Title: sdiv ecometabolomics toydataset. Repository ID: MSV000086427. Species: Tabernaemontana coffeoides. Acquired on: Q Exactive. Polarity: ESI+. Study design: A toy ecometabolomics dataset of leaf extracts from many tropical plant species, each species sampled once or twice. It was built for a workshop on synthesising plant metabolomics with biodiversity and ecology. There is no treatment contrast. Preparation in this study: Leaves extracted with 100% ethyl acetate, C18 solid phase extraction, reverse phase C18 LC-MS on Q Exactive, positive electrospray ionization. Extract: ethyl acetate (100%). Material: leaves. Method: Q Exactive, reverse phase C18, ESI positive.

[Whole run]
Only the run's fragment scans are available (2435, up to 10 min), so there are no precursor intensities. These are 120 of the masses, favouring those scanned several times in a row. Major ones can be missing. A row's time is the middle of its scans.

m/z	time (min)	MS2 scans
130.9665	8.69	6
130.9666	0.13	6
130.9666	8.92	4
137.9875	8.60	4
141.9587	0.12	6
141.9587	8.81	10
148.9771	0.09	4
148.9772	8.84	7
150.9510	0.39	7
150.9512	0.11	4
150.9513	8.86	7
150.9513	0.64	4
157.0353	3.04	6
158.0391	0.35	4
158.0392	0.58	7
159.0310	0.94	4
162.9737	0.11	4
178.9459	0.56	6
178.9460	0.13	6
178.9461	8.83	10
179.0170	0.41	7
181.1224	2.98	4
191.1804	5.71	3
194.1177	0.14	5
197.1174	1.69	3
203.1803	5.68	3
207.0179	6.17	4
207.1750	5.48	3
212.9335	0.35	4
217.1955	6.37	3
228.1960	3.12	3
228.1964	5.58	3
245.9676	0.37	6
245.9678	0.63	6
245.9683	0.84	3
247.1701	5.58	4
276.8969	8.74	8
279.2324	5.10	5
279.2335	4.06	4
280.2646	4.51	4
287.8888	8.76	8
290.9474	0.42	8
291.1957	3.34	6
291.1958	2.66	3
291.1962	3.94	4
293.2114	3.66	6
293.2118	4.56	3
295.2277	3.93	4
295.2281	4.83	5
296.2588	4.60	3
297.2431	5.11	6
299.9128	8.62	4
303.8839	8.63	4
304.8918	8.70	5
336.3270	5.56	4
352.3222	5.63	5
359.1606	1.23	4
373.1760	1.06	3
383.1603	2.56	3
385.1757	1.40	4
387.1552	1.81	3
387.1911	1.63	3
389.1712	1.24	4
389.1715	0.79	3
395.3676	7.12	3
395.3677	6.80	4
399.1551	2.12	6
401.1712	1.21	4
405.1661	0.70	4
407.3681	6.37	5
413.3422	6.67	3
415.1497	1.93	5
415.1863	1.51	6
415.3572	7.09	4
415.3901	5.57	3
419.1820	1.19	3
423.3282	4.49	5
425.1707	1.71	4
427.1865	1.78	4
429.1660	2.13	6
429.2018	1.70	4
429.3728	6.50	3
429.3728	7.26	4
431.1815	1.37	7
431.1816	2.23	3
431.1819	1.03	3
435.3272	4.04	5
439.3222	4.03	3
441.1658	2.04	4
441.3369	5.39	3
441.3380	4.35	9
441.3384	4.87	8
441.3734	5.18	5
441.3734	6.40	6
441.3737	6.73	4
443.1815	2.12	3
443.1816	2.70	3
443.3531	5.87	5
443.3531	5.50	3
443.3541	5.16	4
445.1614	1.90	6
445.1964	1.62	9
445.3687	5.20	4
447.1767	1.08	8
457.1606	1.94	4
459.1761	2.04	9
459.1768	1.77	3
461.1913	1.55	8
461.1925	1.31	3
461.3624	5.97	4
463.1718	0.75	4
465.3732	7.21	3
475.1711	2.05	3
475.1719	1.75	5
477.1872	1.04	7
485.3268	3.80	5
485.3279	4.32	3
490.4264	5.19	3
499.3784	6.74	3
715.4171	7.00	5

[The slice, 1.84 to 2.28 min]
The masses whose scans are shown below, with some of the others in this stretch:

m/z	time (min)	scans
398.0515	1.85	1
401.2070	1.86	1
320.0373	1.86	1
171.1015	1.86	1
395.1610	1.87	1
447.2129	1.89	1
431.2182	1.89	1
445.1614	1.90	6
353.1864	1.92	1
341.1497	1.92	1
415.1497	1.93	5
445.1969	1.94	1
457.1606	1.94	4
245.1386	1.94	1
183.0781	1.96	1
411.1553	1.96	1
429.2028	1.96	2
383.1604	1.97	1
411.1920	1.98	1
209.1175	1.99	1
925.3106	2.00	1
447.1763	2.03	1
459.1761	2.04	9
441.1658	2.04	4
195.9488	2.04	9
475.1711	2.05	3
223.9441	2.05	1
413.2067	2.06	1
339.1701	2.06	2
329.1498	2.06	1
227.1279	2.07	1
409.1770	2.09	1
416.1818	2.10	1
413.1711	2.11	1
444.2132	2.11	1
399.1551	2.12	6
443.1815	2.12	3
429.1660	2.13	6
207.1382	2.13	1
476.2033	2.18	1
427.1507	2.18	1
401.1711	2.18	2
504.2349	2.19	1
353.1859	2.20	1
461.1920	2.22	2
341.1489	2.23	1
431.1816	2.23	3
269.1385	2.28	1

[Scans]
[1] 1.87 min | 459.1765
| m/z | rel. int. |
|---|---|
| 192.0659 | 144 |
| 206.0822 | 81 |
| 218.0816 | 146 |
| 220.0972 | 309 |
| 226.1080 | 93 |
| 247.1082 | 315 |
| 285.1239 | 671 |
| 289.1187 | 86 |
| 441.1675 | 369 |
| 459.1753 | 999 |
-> Likely formula C23H26N2O8 ([M+H]+, ion C23H27N2O8+).
Peak assignments:
- 459.1753: C23H27N2O8+ precursor
- 441.1675: C23H25N2O7+ loss of H2O
- 289.1187: C15H17N2O4+
- 285.1239: C16H17N2O3+
- 247.1082: C13H15N2O3+
- 226.1080: C11H16NO4+
- 220.0972: C12H14NO3+
- 218.0816: C12H12NO3+
- 206.0822: C11H12NO3+
- 192.0659: C10H10NO3+

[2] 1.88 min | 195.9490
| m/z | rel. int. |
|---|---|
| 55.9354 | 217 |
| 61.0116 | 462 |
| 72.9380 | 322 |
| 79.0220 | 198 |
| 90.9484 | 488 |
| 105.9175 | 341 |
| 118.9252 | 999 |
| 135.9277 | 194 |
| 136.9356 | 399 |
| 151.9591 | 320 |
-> Likely inorganic or metal-containing ion.

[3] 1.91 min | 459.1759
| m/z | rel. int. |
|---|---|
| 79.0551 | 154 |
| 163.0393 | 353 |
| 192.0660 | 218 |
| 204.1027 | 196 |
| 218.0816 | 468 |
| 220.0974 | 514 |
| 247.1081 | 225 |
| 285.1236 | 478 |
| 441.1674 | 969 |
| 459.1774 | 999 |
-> Likely formula C23H26N2O8 ([M+H]+, ion C23H27N2O8+).
Peak assignments:
- 459.1774: C23H27N2O8+ precursor
- 441.1674: C23H25N2O7+ loss of H2O
- 285.1236: C16H17N2O3+
- 247.1081: C13H15N2O3+
- 220.0974: C12H14NO3+
- 218.0816: C12H12NO3+
- 204.1027: C12H14NO2+
- 192.0660: C10H10NO3+
- 163.0393: C9H7O3+
- 79.0551: C6H7+

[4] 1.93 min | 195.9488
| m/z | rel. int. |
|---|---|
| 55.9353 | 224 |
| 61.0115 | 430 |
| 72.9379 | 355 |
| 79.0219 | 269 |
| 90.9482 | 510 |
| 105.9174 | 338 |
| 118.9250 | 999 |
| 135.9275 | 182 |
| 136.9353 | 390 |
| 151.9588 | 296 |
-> Likely inorganic or metal-containing ion.

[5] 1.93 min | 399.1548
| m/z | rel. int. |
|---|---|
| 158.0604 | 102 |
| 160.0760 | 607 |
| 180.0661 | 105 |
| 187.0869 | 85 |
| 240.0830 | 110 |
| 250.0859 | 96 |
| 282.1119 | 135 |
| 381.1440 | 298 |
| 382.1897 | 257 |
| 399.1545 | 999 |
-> Tentative composition C21H23N2O6+. May be an in-source fragment.
Peak assignments:
- 399.1545: C21H23N2O6+ precursor
- 381.1440: C21H21N2O5+ loss of H2O
- 282.1119: C17H16NO3+
- 250.0859: C16H12NO2+
- 240.0830: C18H10N+
- 187.0869: C11H11N2O+
- 180.0661: C9H10NO3+
- 160.0760: C10H10NO+
- 158.0604: C10H8NO+

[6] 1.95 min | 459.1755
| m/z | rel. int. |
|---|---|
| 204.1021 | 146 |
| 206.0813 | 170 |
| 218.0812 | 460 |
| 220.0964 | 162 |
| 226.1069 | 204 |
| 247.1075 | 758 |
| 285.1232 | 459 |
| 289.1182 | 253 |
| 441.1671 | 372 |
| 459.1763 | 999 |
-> Likely formula C23H26N2O8 ([M+H]+, ion C23H27N2O8+).
Peak assignments:
- 459.1763: C23H27N2O8+ precursor
- 441.1671: C23H25N2O7+ loss of H2O
- 289.1182: C15H17N2O4+
- 285.1232: C16H17N2O3+
- 247.1075: C13H15N2O3+
- 226.1069: C11H16NO4+
- 220.0964: C12H14NO3+
- 218.0812: C12H12NO3+
- 206.0813: C11H12NO3+
- 204.1021: C12H14NO2+

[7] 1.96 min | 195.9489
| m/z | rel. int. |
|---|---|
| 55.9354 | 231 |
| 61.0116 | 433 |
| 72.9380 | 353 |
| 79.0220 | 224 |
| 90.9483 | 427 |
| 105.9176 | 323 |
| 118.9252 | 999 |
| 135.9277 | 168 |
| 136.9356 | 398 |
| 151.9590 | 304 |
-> Likely inorganic or metal-containing ion.

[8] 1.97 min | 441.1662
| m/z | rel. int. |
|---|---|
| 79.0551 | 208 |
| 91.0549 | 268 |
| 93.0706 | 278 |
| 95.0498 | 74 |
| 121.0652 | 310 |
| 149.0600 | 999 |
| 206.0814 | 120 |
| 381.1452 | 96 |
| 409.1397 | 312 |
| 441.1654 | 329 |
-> Appears at about the same time as scan 1, and the two masses fit one molecule, C23H26N2O8, as [M+H]+ there and [M+H-H2O]+ here. That would make the ion C23H25N2O7+.
Peak assignments:
- 441.1654: C23H25N2O7+ precursor
- 409.1397: C22H21N2O6+ loss of CH4O
- 381.1452: C21H21N2O5+ loss of C2H4O2
- 206.0814: C11H12NO3+
- 149.0600: C9H9O2+
- 121.0652: C8H9O+
- 95.0498: C6H7O+
- 93.0706: C7H9+
- 91.0549: C7H7+
- 79.0551: C6H7+

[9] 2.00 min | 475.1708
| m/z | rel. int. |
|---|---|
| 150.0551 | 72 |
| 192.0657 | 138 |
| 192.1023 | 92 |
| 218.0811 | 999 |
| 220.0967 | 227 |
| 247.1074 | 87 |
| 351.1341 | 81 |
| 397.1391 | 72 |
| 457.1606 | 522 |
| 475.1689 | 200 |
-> Likely formula C23H26N2O9 ([M+H]+, ion C23H27N2O9+).
Peak assignments:
- 475.1689: C23H27N2O9+ precursor
- 457.1606: C23H25N2O8+ loss of H2O
- 351.1341: C20H19N2O4+
- 247.1074: C13H15N2O3+
- 220.0967: C12H14NO3+
- 218.0811: C12H12NO3+
- 192.1023: C11H14NO2+
- 192.0657: C10H10NO3+
- 150.0551: C8H8NO2+

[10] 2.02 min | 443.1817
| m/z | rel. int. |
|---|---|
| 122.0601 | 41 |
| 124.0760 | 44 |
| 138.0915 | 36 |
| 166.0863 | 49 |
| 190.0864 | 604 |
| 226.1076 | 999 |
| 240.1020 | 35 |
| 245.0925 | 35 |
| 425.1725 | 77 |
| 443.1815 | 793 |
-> Likely formula C23H26N2O7 ([M+H]+, ion C23H27N2O7+).
Peak assignments:
- 443.1815: C23H27N2O7+ precursor
- 425.1725: C23H25N2O6+ loss of H2O
- 226.1076: C11H16NO4+
- 190.0864: C11H12NO2+
- 166.0863: C9H12NO2+
- 124.0760: C7H10NO+
- 122.0601: C7H8NO+

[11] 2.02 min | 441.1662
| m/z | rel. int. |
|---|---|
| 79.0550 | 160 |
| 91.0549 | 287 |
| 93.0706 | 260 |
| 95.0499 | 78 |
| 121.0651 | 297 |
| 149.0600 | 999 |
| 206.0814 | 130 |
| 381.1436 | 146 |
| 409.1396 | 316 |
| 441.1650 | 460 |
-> Comes out with scan 1, and the two masses fit one molecule, C23H26N2O8, as [M+H]+ there and [M+H-H2O]+ here. The ion is then C23H25N2O7+.
Peak assignments:
- 441.1650: C23H25N2O7+ precursor
- 409.1396: C22H21N2O6+ loss of CH4O
- 381.1436: C21H21N2O5+ loss of C2H4O2
- 206.0814: C11H12NO3+
- 149.0600: C9H9O2+
- 121.0651: C8H9O+
- 95.0499: C6H7O+
- 93.0706: C7H9+
- 91.0549: C7H7+
- 79.0550: C6H7+

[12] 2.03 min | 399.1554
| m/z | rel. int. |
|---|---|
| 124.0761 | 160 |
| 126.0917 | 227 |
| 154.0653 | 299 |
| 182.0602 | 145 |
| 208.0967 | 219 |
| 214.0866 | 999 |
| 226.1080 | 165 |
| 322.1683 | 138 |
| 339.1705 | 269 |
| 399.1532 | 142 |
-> Tentative composition C21H23N2O6+.
Peak assignments:
- 399.1532: C21H23N2O6+ precursor
- 226.1080: C11H16NO4+
- 214.0866: C13H12NO2+
- 208.0967: C11H14NO3+
- 182.0602: C12H8NO+
- 154.0653: C11H8N+
- 126.0917: C7H12NO+
- 124.0761: C7H10NO+

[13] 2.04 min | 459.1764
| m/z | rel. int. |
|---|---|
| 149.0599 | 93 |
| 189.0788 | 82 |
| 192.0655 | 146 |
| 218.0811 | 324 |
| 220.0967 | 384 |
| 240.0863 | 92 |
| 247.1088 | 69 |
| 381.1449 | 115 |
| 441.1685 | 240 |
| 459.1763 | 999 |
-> Likely formula C23H26N2O8 ([M+H]+, ion C23H27N2O8+).
Peak assignments:
- 459.1763: C23H27N2O8+ precursor
- 441.1685: C23H25N2O7+ loss of H2O
- 381.1449: C21H21N2O5+ loss of C2H6O3
- 247.1088: C13H15N2O3+
- 240.0863: C11H14NO5+
- 220.0967: C12H14NO3+
- 218.0811: C12H12NO3+
- 192.0655: C10H10NO3+
- 189.0788: C11H11NO2+•
- 149.0599: C9H9O2+

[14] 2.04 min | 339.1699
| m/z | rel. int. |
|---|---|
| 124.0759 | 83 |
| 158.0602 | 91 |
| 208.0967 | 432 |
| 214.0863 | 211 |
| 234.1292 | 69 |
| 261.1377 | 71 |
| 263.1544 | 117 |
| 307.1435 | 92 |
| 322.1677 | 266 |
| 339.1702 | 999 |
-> Likely formula C20H22N2O3 ([M+H]+, ion C20H23N2O3+).
Peak assignments:
- 339.1702: C20H23N2O3+ precursor
- 322.1677: C20H22N2O2+•
- 307.1435: C19H19N2O2+ loss of CH4O
- 263.1544: C18H19N2+ loss of C2H4O3
- 261.1377: C15H19NO3+•
- 234.1292: C17H16N+
- 214.0863: C13H12NO2+
- 208.0967: C11H14NO3+
- 158.0602: C10H8NO+
- 124.0759: C7H10NO+

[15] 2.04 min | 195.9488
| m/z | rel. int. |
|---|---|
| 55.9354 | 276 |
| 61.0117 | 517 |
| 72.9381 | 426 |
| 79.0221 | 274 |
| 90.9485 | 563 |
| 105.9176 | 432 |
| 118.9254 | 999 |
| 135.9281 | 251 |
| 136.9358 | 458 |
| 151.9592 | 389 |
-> Likely inorganic or metal-containing ion.

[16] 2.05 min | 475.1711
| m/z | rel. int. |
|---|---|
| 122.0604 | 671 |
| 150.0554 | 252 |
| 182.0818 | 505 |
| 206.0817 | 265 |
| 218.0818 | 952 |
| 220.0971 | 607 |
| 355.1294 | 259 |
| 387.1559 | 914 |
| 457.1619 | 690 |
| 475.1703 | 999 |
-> Likely formula C23H26N2O9 ([M+H]+, ion C23H27N2O9+).
Peak assignments:
- 475.1703: C23H27N2O9+ precursor
- 457.1619: C23H25N2O8+ loss of H2O
- 387.1559: C20H23N2O6+ loss of C3H4O3
- 355.1294: C19H19N2O5+
- 220.0971: C12H14NO3+
- 218.0818: C12H12NO3+
- 206.0817: C11H12NO3+
- 182.0818: C9H12NO3+
- 150.0554: C8H8NO2+
- 122.0604: C7H8NO+

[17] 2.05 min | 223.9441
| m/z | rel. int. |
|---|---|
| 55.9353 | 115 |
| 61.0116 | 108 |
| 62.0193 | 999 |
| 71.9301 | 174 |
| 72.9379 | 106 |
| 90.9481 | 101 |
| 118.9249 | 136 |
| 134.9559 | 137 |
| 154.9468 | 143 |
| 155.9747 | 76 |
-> Likely inorganic or metal-containing ion.

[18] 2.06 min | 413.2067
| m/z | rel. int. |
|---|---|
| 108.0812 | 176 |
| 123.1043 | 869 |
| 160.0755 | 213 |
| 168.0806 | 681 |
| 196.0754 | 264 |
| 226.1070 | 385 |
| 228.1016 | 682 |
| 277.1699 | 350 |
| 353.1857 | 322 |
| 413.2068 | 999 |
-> Likely formula C23H28N2O5 ([M+H]+, ion C23H29N2O5+).
Peak assignments:
- 413.2068: C23H29N2O5+ precursor
- 353.1857: C21H25N2O3+ loss of C2H4O2
- 277.1699: C19H21N2+
- 228.1016: C14H14NO2+
- 226.1070: C11H16NO4+
- 196.0754: C13H10NO+
- 168.0806: C12H10N+
- 160.0755: C10H10NO+
- 108.0812: C7H10N+
Candidates for C23H28N2O5 [M+H]+, with the chance of each:
- CC=C1C[N+]2([O-])CCc3c([nH]c4ccccc34)C(COC(C)=O)(C(=O)OC)C1CC2 (in silico): 12%
- something else: 88%

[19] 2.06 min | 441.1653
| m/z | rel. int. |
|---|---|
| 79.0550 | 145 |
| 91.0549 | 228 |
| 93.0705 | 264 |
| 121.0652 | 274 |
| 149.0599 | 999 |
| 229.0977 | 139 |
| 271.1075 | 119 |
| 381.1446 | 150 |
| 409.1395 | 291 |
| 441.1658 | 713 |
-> Elutes with scan 1, and the two masses fit one molecule, C23H26N2O8, as [M+H]+ there and [M+H-H2O]+ here. The ion is then C23H25N2O7+.
Peak assignments:
- 441.1658: C23H25N2O7+ precursor
- 409.1395: C22H21N2O6+ loss of CH4O
- 381.1446: C21H21N2O5+ loss of C2H4O2
- 271.1075: C15H15N2O3+
- 229.0977: C13H13N2O2+
- 149.0599: C9H9O2+
- 121.0652: C8H9O+
- 93.0705: C7H9+
- 91.0549: C7H7+
- 79.0550: C6H7+

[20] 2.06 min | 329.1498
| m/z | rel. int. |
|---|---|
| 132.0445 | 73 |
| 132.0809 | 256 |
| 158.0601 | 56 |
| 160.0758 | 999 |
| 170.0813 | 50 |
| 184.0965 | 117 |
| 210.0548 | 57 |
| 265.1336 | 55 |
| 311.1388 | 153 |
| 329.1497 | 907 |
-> Likely formula C18H20N2O4 ([M+H]+, ion C18H21N2O4+).
Peak assignments:
- 329.1497: C18H21N2O4+ precursor
- 311.1388: C18H19N2O3+ loss of H2O
- 265.1336: C17H17N2O+ loss of CH2O2 + H2O
- 210.0548: C13H8NO2+
- 184.0965: C9H14NO3+
- 170.0813: C8H12NO3+
- 160.0758: C10H10NO+
- 158.0601: C10H8NO+
- 132.0809: C9H10N+
- 132.0445: C8H6NO+

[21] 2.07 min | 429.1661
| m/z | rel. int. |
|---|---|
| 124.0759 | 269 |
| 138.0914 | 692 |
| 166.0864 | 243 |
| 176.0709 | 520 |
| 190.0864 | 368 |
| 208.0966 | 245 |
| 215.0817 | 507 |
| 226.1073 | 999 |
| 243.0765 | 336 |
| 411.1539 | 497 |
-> Tentative formulas, best first: C22H25N2O7+, score 0.87. The first would be C22H24N2O7 as [M+H]+. If C22H25N2O7+: fragments: 243.0765 C13H11N2O3+, 226.1073 C11H16NO4+, 215.0817 C12H11N2O2+, 208.0966 C11H14NO3+, 190.0864 C11H12NO2+, 176.0709 C10H10NO2+, 166.0864 C9H12NO2+, 138.0914 C8H12NO+, 124.0759 C7H10NO+. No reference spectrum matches.

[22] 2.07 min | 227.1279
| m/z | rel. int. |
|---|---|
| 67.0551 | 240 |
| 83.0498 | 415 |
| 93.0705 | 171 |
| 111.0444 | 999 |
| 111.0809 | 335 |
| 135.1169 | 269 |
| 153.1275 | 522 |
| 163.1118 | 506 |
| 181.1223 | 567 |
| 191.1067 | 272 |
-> Likely formula C12H18O4 ([M+H]+, ion C12H19O4+).
Peak assignments:
- 191.1067: C12H15O2+ loss of 2 H2O
- 181.1223: C11H17O2+ loss of CH2O2
- 163.1118: C11H15O+ loss of CH2O2 + H2O
- 153.1275: C10H17O+ loss of C2H2O3
- 135.1169: C10H15+ loss of C2H4O4
- 111.0809: C7H11O+
- 111.0444: C6H7O2+
- 93.0705: C7H9+
- 83.0498: C5H7O+
- 67.0551: C5H7+

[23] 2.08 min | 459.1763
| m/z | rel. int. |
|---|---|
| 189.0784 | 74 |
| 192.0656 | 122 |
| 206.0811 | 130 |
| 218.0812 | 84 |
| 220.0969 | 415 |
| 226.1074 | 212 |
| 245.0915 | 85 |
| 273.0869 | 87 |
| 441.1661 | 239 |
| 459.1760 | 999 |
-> Likely formula C23H26N2O8 ([M+H]+, ion C23H27N2O8+).
Peak assignments:
- 459.1760: C23H27N2O8+ precursor
- 441.1661: C23H25N2O7+ loss of H2O
- 273.0869: C14H13N2O4+
- 245.0915: C13H13N2O3+
- 226.1074: C11H16NO4+
- 220.0969: C12H14NO3+
- 218.0812: C12H12NO3+
- 206.0811: C11H12NO3+
- 192.0656: C10H10NO3+
- 189.0784: C11H11NO2+•

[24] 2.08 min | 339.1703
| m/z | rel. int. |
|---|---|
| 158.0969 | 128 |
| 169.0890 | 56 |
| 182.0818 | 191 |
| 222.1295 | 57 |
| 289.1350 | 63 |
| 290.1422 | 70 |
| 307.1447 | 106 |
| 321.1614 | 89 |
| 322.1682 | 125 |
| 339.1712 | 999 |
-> Tentative composition C20H23N2O3+. May be an in-source fragment.
Peak assignments:
- 339.1712: C20H23N2O3+ precursor
- 322.1682: C20H22N2O2+•
- 321.1614: C20H21N2O2+ loss of H2O
- 307.1447: C19H19N2O2+ loss of CH4O
- 290.1422: C19H18N2O+•
- 289.1350: C19H17N2O+
- 222.1295: C16H16N+
- 182.0818: C9H12NO3+
- 169.0890: C12H11N+•
- 158.0969: C11H12N+

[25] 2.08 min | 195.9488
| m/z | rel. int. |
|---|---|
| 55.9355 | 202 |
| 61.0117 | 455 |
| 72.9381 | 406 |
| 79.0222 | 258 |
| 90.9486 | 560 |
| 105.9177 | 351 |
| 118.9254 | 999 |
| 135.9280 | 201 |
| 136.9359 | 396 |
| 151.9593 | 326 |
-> Likely inorganic or metal-containing ion.

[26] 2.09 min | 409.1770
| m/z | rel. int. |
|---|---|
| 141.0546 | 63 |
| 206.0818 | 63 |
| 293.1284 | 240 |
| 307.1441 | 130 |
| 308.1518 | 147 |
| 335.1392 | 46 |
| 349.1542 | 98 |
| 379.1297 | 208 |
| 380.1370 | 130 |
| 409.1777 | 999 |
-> Likely formula C23H24N2O5 ([M+H]+, ion C23H25N2O5+).
Peak assignments:
- 409.1777: C23H25N2O5+ precursor
- 380.1370: C21H20N2O5+•
- 379.1297: C21H19N2O5+ loss of C2H6
- 349.1542: C21H21N2O3+ loss of C2H4O2
- 335.1392: C20H19N2O3+ loss of C3H6O2
- 307.1441: C19H19N2O2+
- 293.1284: C18H17N2O2+
- 206.0818: C11H12NO3+
- 141.0546: C7H9O3+

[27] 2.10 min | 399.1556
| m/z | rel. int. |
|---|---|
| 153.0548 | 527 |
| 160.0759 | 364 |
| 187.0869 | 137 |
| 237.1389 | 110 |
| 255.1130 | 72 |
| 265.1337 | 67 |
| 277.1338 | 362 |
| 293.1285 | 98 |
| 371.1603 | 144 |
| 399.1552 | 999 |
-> Composition C21H23N2O6+; not identified further.
Peak assignments:
- 399.1552: C21H23N2O6+ precursor
- 371.1603: C20H23N2O5+ loss of CO
- 293.1285: C18H17N2O2+
- 277.1338: C18H17N2O+
- 265.1337: C17H17N2O+
- 255.1130: C15H15N2O2+
- 237.1389: C16H17N2+
- 187.0869: C11H11N2O+
- 160.0759: C10H10NO+
- 153.0548: C8H9O3+

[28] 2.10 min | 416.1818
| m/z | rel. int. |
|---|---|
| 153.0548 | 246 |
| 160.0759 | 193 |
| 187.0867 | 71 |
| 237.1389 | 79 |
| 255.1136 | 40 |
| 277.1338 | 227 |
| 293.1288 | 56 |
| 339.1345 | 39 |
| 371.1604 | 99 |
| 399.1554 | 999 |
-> Tentative composition C21H26N3O6+.
Peak assignments:
- 399.1554: C21H23N2O6+ loss of NH3
- 371.1604: C20H23N2O5+ loss of CH3NO
- 293.1288: C18H17N2O2+
- 277.1338: C18H17N2O+
- 237.1389: C16H17N2+
- 187.0867: C11H11N2O+
- 160.0759: C10H10NO+
- 153.0548: C8H9O3+

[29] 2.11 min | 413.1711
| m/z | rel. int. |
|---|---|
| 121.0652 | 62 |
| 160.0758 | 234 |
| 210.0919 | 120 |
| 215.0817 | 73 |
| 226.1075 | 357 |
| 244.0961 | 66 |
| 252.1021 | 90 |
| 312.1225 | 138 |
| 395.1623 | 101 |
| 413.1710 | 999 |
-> Likely formula C22H24N2O6 ([M+H]+, ion C22H25N2O6+).
Peak assignments:
- 413.1710: C22H25N2O6+ precursor
- 395.1623: C22H23N2O5+ loss of H2O
- 312.1225: C18H18NO4+
- 252.1021: C16H14NO2+
- 244.0961: C11H16O6+•
- 226.1075: C11H16NO4+
- 215.0817: C12H11N2O2+
- 210.0919: C14H12NO+
- 160.0758: C10H10NO+
- 121.0652: C8H9O+

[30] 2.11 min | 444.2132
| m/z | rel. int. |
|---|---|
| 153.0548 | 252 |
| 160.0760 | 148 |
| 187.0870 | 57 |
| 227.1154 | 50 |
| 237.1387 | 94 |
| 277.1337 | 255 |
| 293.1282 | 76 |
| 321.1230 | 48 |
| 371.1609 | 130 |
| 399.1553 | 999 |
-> Precursor loses C2H7N to 399.1553. Tentative formulas, best first: C23H30N3O6+, score 0.45. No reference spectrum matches.

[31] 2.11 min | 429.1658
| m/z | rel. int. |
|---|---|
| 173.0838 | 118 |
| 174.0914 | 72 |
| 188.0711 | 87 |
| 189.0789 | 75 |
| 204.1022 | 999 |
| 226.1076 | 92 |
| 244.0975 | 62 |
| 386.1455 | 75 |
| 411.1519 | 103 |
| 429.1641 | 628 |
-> Likely formula C22H24N2O7 ([M+H]+, ion C22H25N2O7+).
Peak assignments:
- 429.1641: C22H25N2O7+ precursor
- 244.0975: C14H14NO3+
- 226.1076: C11H16NO4+
- 204.1022: C12H14NO2+
- 188.0711: C11H10NO2+
- 174.0914: C11H12NO+
- 173.0838: C11H11NO+•

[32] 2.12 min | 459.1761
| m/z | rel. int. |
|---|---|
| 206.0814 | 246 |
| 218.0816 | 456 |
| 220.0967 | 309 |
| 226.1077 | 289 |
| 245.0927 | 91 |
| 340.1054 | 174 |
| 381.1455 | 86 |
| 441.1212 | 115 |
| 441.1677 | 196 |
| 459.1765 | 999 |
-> Tentative composition C23H27N2O8+.
Peak assignments:
- 459.1765: C23H27N2O8+ precursor
- 441.1677: C23H25N2O7+ loss of H2O
- 381.1455: C21H21N2O5+ loss of C2H6O3
- 340.1054: C15H18NO8+
- 245.0927: C13H13N2O3+
- 226.1077: C11H16NO4+
- 220.0967: C12H14NO3+
- 218.0816: C12H12NO3+
- 206.0814: C11H12NO3+
Candidates for C23H23NO8 [M+NH4]+, with the chance of each:
- COc1ccc2c(c1OC(C)=O)C(=O)OC2C1c2c(cc3c(c2OC)OCO3)CCN1C: 13%
- something else: 87%

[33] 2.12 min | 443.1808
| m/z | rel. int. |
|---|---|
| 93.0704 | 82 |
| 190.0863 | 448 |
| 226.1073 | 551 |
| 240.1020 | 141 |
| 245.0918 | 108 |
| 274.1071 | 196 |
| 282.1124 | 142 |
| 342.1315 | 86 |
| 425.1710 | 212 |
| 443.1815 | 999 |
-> Likely formula C23H26N2O7 ([M+H]+, ion C23H27N2O7+).
Peak assignments:
- 443.1815: C23H27N2O7+ precursor
- 425.1710: C23H25N2O6+ loss of H2O
- 282.1124: C17H16NO3+
- 274.1071: C15H16NO4+
- 245.0918: C13H13N2O3+
- 240.1020: C15H14NO2+
- 226.1073: C11H16NO4+
- 190.0863: C11H12NO2+
- 93.0704: C7H9+

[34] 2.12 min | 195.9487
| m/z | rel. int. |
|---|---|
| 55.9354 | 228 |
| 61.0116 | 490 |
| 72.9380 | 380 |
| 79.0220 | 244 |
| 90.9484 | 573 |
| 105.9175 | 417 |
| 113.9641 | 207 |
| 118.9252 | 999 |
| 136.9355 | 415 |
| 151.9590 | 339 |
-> Likely inorganic or metal-containing ion.

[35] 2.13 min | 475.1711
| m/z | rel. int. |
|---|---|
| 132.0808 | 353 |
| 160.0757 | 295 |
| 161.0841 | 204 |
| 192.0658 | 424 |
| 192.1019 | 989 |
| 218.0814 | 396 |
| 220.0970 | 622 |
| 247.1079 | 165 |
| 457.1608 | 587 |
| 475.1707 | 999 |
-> Likely formula C23H26N2O9 ([M+H]+, ion C23H27N2O9+).
Peak assignments:
- 475.1707: C23H27N2O9+ precursor
- 457.1608: C23H25N2O8+ loss of H2O
- 247.1079: C13H15N2O3+
- 220.0970: C12H14NO3+
- 218.0814: C12H12NO3+
- 192.1019: C11H14NO2+
- 192.0658: C10H10NO3+
- 161.0841: C10H11NO+•
- 160.0757: C10H10NO+
- 132.0808: C9H10N+

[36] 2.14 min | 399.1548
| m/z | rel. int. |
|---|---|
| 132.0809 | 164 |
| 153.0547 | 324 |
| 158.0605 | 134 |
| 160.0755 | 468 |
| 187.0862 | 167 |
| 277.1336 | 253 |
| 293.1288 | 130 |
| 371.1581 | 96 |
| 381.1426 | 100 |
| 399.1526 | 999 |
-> Tentative formulas, best first: C19H22F3N2O4+, score 0.81. The first would be C19H21F3N2O4 as [M+H]+. If C19H22F3N2O4+: peaks explained: 381.1426 C19H20F3N2O3+, 371.1581 C18H22F3N2O3+, 277.1336 C18H17N2O+, 187.0862 C11H11N2O+, 160.0755 C10H10NO+, 158.0605 C10H8NO+, 153.0547 C8H9O3+, 132.0809 C9H10N+. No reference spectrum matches.

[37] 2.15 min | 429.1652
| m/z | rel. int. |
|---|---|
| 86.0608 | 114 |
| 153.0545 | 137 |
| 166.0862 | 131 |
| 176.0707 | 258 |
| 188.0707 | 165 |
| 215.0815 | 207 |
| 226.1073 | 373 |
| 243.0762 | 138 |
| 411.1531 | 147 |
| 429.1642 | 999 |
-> Likely formula C22H24N2O7 ([M+H]+, ion C22H25N2O7+).
Peak assignments:
- 429.1642: C22H25N2O7+ precursor
- 243.0762: C13H11N2O3+
- 226.1073: C11H16NO4+
- 215.0815: C12H11N2O2+
- 188.0707: C11H10NO2+
- 176.0707: C10H10NO2+
- 166.0862: C9H12NO2+
- 153.0545: C8H9O3+
- 86.0608: C4H8NO+

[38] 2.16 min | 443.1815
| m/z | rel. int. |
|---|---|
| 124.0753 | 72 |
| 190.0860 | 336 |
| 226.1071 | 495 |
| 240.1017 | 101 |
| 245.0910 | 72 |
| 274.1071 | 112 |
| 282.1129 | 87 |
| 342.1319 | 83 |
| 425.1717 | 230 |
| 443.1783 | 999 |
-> Precursor loses H2O to 425.1717, C8H13NO5 to 240.1017. Tentative formulas, best first: C21H28N2NaO7+, score 0.11. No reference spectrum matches.

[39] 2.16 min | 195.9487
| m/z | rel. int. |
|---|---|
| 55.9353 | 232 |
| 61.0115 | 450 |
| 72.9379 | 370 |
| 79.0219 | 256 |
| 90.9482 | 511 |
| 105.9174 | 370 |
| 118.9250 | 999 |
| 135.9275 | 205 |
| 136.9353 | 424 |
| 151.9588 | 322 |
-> Likely inorganic or metal-containing ion.

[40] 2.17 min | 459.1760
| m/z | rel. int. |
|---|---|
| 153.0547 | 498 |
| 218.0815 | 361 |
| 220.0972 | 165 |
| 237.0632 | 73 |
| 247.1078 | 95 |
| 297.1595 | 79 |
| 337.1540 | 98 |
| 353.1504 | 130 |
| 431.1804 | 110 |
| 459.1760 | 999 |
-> Tentative composition C23H27N2O8+.
Peak assignments:
- 459.1760: C23H27N2O8+ precursor
- 431.1804: C22H27N2O7+ loss of CO
- 353.1504: C20H21N2O4+
- 297.1595: C18H21N2O2+
- 247.1078: C13H15N2O3+
- 237.0632: C8H13O8+
- 220.0972: C12H14NO3+
- 218.0815: C12H12NO3+
- 153.0547: C8H9O3+

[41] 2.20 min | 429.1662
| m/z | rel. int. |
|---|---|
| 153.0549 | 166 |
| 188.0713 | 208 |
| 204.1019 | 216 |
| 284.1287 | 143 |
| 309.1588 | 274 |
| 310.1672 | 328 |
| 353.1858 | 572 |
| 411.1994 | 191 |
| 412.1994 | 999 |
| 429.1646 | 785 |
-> Likely formula C22H24N2O7 ([M+H]+, ion C22H25N2O7+). A better scan would help confirm this.
Peak assignments:
- 429.1646: C22H25N2O7+ precursor
- 284.1287: C17H18NO3+
- 204.1019: C12H14NO2+
- 188.0713: C11H10NO2+
- 153.0549: C8H9O3+

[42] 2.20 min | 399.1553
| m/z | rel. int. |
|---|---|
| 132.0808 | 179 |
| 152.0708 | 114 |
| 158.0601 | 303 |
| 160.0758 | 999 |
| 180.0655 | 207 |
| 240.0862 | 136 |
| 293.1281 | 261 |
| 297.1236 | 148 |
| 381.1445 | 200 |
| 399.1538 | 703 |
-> Composition C21H23N2O6+; not identified further.
Peak assignments:
- 399.1538: C21H23N2O6+ precursor
- 381.1445: C21H21N2O5+ loss of H2O
- 297.1236: C17H17N2O3+
- 293.1281: C18H17N2O2+
- 240.0862: C11H14NO5+
- 180.0655: C9H10NO3+
- 160.0758: C10H10NO+
- 158.0601: C10H8NO+
- 152.0708: C8H10NO2+
- 132.0808: C9H10N+

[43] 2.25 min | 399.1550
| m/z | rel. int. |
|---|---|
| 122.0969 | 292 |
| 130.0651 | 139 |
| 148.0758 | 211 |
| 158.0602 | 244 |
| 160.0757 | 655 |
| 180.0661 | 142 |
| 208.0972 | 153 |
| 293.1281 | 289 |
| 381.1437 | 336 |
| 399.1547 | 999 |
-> Likely formula C21H22N2O6 ([M+H]+, ion C21H23N2O6+).
Peak assignments:
- 399.1547: C21H23N2O6+ precursor
- 381.1437: C21H21N2O5+ loss of H2O
- 293.1281: C18H17N2O2+
- 208.0972: C11H14NO3+
- 180.0661: C9H10NO3+
- 160.0757: C10H10NO+
- 158.0602: C10H8NO+
- 148.0758: C9H10NO+
- 130.0651: C9H8N+
- 122.0969: C8H12N+

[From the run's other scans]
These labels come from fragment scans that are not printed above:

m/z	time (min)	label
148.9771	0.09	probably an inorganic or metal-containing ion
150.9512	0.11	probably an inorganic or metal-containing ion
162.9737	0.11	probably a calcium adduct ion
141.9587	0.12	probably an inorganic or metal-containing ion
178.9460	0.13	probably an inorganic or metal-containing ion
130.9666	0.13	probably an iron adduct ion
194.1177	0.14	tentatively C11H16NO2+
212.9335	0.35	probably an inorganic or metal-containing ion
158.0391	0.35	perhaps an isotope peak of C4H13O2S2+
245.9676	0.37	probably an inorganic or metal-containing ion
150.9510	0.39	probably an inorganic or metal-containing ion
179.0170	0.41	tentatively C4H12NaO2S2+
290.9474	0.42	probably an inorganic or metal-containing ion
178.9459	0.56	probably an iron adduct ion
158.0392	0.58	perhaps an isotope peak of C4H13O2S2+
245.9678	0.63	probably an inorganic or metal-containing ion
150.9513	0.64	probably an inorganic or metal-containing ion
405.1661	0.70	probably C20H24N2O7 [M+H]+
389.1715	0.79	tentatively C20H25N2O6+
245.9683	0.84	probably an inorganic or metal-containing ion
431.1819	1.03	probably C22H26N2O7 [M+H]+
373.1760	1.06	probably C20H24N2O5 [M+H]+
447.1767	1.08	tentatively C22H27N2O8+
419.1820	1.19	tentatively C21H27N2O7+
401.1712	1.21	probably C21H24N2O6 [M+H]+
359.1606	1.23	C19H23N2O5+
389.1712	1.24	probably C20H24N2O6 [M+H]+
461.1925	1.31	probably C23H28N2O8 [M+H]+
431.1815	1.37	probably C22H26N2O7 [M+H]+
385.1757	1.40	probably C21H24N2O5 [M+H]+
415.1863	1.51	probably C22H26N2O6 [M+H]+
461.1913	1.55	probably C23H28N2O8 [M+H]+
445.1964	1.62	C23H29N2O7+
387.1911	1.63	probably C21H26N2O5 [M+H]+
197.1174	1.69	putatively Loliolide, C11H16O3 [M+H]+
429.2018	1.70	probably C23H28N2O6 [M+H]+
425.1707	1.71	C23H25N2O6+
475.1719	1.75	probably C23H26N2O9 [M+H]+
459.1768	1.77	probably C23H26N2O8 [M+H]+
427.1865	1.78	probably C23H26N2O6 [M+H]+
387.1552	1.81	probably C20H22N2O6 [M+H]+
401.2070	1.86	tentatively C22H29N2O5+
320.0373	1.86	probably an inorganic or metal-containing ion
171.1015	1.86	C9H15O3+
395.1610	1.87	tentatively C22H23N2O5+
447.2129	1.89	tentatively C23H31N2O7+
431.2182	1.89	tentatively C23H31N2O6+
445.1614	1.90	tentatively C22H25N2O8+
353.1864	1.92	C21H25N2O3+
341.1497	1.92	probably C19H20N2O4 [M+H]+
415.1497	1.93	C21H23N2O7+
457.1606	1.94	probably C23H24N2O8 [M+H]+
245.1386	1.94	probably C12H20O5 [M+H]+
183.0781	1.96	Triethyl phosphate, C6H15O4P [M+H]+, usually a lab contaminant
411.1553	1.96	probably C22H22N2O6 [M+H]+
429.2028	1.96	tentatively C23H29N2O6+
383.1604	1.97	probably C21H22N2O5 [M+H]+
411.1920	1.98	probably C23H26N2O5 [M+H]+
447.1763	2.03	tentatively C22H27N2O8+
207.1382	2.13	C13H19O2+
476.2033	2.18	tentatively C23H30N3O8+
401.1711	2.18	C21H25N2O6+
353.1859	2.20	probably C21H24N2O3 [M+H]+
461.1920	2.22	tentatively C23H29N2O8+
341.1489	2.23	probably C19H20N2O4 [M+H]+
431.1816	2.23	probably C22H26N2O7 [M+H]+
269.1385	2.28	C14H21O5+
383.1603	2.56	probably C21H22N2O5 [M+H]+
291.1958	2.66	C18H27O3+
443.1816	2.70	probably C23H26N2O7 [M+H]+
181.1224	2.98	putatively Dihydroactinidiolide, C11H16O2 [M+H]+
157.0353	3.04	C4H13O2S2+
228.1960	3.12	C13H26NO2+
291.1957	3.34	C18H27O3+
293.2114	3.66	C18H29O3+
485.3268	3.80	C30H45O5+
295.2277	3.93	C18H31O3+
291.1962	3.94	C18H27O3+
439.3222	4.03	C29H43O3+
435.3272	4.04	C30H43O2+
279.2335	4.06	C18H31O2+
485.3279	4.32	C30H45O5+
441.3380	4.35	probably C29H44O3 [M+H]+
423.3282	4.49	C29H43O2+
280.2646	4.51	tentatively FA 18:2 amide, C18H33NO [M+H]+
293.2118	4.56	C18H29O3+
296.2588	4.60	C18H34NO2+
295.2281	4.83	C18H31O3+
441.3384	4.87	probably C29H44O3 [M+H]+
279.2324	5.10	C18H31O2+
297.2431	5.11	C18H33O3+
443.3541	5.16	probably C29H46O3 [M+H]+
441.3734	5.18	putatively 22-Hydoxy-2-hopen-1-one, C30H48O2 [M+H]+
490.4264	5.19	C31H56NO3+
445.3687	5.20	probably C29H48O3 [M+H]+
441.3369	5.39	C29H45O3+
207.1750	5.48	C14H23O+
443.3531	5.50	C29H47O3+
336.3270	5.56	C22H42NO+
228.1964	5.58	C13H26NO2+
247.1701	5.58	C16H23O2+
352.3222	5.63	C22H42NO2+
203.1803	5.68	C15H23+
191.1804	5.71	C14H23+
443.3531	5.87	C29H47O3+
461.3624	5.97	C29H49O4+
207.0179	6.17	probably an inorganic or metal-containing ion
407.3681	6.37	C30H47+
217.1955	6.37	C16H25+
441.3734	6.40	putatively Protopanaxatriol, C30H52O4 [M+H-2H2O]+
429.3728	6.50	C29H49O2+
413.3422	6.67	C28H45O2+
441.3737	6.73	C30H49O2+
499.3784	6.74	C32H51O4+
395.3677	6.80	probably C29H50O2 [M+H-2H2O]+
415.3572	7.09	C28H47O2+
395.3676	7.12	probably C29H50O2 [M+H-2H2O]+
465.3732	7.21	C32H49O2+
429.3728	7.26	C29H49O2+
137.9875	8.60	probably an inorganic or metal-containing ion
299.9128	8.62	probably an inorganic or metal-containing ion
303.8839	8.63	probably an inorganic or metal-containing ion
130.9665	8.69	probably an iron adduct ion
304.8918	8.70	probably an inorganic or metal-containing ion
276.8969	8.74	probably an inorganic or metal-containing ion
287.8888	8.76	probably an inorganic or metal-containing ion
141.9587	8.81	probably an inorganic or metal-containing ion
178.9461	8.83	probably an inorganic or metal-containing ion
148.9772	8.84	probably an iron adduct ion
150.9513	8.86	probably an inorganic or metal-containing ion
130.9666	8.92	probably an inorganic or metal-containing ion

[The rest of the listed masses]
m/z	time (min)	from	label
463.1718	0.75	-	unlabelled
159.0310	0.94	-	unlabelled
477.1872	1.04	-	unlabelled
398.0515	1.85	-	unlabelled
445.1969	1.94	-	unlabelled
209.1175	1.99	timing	probably [M+H-H2O]+ of the molecule that gives 227.1279 (C12H18O4)
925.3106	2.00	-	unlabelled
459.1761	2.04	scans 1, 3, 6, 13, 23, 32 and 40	probably C23H26N2O8 [M+H]+
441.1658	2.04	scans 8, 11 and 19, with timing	probably [M+H-H2O]+ of the molecule that gives 459.1761 (C23H26N2O8)
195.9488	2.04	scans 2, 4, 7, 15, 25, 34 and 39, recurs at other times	probably an inorganic or metal-containing ion (perhaps background, or a peak's tail)
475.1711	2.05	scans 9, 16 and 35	probably C23H26N2O9 [M+H]+
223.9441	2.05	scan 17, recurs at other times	probably an inorganic or metal-containing ion (perhaps background, or a peak's tail)
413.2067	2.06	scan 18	probably C23H28N2O5 [M+H]+
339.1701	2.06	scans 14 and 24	probably C20H22N2O3 [M+H]+
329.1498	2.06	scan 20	probably C18H20N2O4 [M+H]+
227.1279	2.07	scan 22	probably C12H18O4 [M+H]+
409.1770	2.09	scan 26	probably C23H24N2O5 [M+H]+
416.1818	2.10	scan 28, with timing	probably [M+NH4]+ of the molecule that gives 399.1551 (C21H22N2O6)
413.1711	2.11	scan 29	probably C22H24N2O6 [M+H]+
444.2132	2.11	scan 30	unlabelled
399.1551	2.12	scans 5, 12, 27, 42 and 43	probably C21H22N2O6 [M+H]+
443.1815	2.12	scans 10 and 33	probably C23H26N2O7 [M+H]+
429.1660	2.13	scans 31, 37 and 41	probably C22H24N2O7 [M+H]+
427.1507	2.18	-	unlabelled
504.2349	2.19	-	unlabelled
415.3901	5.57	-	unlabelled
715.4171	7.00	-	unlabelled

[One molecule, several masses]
- At 2.04 min, 2 masses probably come from one molecule, C23H26N2O8: 459.1761 [M+H]+ and 441.1658 [M+H-H2O]+.
- At 2.07 min, 2 masses probably come from one molecule, C12H18O4: 227.1279 [M+H]+ and 209.1175 [M+H-H2O]+.
- At 2.12 min, 2 masses probably come from one molecule, C21H22N2O6: 399.1551 [M+H]+ and 416.1818 [M+NH4]+.